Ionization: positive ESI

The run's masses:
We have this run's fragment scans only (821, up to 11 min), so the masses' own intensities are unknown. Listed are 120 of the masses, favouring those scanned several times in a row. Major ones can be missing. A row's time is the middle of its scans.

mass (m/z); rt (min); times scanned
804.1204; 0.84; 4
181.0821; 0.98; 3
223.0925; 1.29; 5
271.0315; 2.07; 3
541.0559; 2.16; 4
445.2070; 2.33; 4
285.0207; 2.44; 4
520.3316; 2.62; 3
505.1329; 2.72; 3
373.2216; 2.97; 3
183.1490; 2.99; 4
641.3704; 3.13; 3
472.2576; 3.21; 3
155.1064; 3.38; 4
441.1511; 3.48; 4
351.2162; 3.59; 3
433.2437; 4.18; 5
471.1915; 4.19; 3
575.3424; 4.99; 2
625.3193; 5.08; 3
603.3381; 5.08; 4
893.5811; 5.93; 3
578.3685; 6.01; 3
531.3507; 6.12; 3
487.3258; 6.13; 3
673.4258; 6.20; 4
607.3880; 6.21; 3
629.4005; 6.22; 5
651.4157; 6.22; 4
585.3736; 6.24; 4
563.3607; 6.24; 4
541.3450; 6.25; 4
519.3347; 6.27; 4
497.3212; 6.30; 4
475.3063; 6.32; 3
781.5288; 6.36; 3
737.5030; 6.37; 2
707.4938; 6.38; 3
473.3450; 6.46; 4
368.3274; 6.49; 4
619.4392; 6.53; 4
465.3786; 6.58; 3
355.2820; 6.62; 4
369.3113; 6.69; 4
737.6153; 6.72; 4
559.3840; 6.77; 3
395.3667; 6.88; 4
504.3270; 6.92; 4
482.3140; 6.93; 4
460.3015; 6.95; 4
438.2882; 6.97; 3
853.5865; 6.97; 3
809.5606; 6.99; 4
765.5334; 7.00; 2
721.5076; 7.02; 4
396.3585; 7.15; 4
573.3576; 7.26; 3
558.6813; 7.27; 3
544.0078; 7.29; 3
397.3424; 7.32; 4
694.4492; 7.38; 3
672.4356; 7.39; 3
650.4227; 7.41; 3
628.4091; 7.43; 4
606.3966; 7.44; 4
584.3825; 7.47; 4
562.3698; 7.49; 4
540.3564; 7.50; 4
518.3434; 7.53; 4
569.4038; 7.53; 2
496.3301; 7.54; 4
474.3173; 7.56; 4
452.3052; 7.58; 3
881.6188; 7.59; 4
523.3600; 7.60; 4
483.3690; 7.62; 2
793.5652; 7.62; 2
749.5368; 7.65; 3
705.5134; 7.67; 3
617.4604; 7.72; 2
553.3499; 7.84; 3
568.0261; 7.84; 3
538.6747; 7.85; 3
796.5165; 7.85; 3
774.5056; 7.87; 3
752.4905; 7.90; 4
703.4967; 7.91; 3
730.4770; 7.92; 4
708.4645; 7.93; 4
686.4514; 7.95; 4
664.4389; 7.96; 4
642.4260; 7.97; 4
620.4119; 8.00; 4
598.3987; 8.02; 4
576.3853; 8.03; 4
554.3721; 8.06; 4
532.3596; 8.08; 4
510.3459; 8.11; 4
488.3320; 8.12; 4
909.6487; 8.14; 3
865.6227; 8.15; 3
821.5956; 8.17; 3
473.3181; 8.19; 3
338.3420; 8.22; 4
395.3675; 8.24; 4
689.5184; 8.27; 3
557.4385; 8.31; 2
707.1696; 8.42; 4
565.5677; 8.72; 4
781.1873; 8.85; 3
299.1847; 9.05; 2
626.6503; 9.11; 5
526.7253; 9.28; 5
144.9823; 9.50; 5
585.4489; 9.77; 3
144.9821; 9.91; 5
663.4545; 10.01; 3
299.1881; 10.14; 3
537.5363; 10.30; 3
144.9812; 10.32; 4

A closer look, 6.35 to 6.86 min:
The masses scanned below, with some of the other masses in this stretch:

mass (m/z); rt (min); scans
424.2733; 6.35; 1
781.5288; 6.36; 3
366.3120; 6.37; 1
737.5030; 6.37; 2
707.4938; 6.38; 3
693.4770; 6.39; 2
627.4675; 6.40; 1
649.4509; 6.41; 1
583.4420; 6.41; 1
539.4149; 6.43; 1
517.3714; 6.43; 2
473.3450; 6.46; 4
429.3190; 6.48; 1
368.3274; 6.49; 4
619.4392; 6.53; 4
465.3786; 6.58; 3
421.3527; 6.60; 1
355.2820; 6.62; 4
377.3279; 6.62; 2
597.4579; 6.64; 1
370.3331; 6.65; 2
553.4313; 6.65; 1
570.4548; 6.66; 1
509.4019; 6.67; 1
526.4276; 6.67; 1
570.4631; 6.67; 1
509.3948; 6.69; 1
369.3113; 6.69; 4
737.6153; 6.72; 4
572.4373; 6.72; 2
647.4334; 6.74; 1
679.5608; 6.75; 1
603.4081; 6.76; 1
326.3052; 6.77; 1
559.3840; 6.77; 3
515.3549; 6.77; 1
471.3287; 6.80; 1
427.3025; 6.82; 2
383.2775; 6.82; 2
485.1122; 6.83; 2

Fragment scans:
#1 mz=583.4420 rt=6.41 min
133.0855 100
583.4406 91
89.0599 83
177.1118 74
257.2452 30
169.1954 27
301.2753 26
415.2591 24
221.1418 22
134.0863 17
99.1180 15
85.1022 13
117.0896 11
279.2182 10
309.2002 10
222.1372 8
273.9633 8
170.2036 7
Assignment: Tentatively Polidocanol, CCCCCCCCCCCCOCCOCCOCCOCCOCCOCCOCCOCCOCCO or a related isomer (C30H62O10, [M+H]+). This scan alone may not settle the call. Confidence 0.54.

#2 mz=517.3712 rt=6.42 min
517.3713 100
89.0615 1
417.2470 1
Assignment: Tentative composition C26H54NaO8+. This scan alone may not settle the call.

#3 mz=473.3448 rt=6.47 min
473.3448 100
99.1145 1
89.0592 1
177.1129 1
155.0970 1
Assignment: Tentative composition C24H50NaO7+. This scan alone may not settle the call.

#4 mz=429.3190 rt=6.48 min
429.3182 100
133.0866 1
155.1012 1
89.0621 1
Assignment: Tentative composition C22H46NaO6+. This scan alone may not settle the call.

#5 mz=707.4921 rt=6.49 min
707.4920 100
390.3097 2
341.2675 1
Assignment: Tentative composition C35H72NaO12+. This ion alone may not settle the call.

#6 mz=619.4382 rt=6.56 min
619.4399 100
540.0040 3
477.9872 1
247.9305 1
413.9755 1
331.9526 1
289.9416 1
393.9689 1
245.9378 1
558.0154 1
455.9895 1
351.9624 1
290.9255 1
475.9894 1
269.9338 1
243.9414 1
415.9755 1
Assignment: Ion formula C31H64NaO10+; adduct and structure open. This ion alone may not settle the call.

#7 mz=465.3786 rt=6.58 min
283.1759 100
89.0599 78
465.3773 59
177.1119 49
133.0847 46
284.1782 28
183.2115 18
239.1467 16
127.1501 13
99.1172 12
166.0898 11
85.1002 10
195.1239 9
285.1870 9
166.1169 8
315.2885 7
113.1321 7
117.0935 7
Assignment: C25H53O7+; most likely C25H52O7 as [M+H]+. No structure assigned. This scan alone may not settle the call. Confidence 0.74.
Candidates for C25H52O7 [M+H]+, with the chance of each: CCCCCCCCCCCCCOCCOCCOCCOCCOCCOCCO (0.22); CC(C)CCCCCCCCCCOCCOCCOCCOCCOCCOCCO (0.04); other (0.74)

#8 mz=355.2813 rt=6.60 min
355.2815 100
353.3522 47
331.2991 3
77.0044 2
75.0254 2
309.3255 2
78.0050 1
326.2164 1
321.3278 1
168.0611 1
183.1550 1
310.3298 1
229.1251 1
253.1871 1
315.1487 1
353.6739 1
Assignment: Ion formula C19H40NaO4+; adduct and structure open. This ion alone may not settle the call.

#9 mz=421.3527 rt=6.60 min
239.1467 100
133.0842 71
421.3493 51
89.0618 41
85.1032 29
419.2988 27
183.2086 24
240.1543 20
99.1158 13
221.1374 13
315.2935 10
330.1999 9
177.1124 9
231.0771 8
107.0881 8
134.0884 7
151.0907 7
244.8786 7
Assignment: Ion formula C23H49O6+; adduct and structure open. This scan alone may not settle the call.

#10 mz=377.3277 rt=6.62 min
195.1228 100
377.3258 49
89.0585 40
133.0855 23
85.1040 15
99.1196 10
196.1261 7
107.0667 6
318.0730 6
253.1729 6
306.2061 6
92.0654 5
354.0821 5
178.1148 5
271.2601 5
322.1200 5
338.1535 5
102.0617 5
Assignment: Tentative composition C21H45O5+. This scan alone may not settle the call. Confidence 0.73.
Candidates for C21H44O5 [M+H]+, with the chance of each: 2-[2-[2-(2-tridecoxyethoxy)ethoxy]ethoxy]ethanol, CCCCCCCCCCCCCOCCOCCOCCOCCO (0.24); other (0.76)

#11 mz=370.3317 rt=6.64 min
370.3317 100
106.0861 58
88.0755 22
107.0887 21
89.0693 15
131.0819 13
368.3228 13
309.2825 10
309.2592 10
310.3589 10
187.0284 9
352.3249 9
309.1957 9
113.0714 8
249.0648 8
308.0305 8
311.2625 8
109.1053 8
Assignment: Ion formula C22H44NO3+; adduct and structure open.

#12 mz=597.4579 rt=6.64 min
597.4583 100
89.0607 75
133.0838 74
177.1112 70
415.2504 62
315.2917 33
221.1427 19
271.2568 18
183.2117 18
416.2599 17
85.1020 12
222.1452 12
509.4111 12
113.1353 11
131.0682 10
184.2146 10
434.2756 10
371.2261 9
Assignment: Tentative composition C31H65O10+.

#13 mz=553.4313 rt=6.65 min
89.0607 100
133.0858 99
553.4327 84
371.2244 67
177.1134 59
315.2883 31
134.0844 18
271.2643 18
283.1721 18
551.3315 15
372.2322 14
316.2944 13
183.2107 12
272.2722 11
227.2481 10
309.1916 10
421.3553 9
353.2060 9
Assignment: Tentative composition C29H61O9+. This scan alone may not settle the call.

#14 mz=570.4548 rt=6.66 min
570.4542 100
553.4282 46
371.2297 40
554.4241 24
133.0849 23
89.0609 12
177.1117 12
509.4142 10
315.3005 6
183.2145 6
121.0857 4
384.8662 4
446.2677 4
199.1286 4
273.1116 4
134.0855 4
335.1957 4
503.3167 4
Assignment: Neutral losses: NH3 to 553.4282. Tentative composition C33H64NO4S+. Confidence 0.76.

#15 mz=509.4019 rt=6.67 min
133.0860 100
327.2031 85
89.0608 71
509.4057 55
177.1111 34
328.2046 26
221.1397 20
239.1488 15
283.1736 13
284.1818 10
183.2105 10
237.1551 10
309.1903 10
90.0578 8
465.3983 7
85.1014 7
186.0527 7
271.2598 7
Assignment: Tentative composition C27H57O8+. This scan alone may not settle the call.

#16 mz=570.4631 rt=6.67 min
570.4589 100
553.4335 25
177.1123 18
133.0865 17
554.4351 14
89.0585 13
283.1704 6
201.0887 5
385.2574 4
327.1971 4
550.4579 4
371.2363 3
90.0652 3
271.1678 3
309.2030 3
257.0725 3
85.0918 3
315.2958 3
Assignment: Neutral losses: HF to 550.4579. Formula: undetermined. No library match.

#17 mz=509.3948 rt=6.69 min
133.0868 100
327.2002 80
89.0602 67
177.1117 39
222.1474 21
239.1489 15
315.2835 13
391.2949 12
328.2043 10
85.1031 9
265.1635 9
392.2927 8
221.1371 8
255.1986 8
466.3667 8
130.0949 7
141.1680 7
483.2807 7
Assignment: Low-mass fragments fit 89.0602 C4H9O2+. Formula: undetermined. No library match.

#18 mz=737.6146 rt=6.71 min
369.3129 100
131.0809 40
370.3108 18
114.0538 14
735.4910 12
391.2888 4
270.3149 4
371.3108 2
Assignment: Tentative composition C42H81N4O6+. Confidence 0.87.

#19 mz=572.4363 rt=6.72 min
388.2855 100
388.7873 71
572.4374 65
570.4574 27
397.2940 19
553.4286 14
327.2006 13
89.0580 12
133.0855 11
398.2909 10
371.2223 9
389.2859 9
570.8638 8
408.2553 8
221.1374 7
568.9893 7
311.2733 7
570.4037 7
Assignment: Tentative composition C28H62NO10+. The call may need more than this one scan. Some main peaks are unassigned, so the spectrum may be mixed.

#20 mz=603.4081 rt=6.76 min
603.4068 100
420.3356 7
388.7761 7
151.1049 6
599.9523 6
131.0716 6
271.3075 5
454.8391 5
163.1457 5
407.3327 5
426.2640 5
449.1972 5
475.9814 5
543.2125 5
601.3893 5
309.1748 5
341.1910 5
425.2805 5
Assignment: Tentative composition C30H60NaO10+. This ion alone may not settle the call.

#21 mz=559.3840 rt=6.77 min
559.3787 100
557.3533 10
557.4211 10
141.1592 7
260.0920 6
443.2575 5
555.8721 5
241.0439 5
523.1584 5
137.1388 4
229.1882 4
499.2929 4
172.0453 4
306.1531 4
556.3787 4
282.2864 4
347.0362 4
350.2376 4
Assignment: Tentative composition C28H56NaO9+. This scan alone may not settle the call.

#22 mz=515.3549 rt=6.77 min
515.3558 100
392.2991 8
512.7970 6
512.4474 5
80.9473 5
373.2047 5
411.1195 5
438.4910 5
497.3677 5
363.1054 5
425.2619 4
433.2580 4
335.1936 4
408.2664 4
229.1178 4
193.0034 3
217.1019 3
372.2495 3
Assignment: Tentative composition C26H52NaO8+. This scan alone may not settle the call.

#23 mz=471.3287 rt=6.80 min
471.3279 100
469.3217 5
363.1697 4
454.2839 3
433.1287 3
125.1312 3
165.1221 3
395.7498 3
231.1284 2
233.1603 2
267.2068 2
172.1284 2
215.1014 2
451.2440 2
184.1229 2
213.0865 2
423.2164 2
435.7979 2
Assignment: Ion formula C24H48NaO7+; adduct and structure open. This ion alone may not settle the call.

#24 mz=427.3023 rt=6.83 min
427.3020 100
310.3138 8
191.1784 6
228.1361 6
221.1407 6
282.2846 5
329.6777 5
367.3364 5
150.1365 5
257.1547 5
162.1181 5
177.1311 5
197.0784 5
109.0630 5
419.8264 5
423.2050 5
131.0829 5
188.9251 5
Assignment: Tentative composition C22H44NaO6+. This ion alone may not settle the call.

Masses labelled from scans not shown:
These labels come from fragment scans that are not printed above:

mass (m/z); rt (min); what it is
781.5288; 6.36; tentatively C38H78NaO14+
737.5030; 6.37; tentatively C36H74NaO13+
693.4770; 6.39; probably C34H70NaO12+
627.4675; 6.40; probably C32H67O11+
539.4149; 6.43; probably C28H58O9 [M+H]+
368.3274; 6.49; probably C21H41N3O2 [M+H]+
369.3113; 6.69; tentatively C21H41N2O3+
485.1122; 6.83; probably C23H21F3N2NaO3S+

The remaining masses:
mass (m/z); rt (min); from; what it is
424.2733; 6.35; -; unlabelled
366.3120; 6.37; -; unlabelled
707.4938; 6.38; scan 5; tentatively C35H72NaO12+
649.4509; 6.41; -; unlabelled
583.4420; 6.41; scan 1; tentatively Polidocanol or an isomer, C30H62O10 [M+H]+, usually a lab contaminant
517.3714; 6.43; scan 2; tentatively C26H54NaO8+
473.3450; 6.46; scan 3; tentatively C24H50NaO7+
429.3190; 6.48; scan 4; tentatively C22H46NaO6+
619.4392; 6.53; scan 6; probably C31H64NaO10+
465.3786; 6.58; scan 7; probably C25H52O7 [M+H]+
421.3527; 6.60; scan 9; probably C23H49O6+
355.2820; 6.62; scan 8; probably C19H40NaO4+
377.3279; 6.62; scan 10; tentatively C21H45O5+
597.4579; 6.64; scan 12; tentatively C31H65O10+
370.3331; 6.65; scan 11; probably C22H44NO3+
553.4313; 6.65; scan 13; tentatively C29H61O9+
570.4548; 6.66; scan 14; tentatively C33H64NO4S+
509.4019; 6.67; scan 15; tentatively C27H57O8+
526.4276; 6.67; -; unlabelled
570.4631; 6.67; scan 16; unlabelled
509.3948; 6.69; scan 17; unlabelled
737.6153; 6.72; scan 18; tentatively C42H81N4O6+
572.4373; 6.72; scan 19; tentatively C28H62NO10+ (the spectrum may be mixed)
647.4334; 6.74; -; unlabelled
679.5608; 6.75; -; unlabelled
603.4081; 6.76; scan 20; tentatively C30H60NaO10+
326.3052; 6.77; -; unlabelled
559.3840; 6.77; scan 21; tentatively C28H56NaO9+
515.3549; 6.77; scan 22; tentatively C26H52NaO8+
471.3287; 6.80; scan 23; probably C24H48NaO7+
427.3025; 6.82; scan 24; tentatively C22H44NaO6+
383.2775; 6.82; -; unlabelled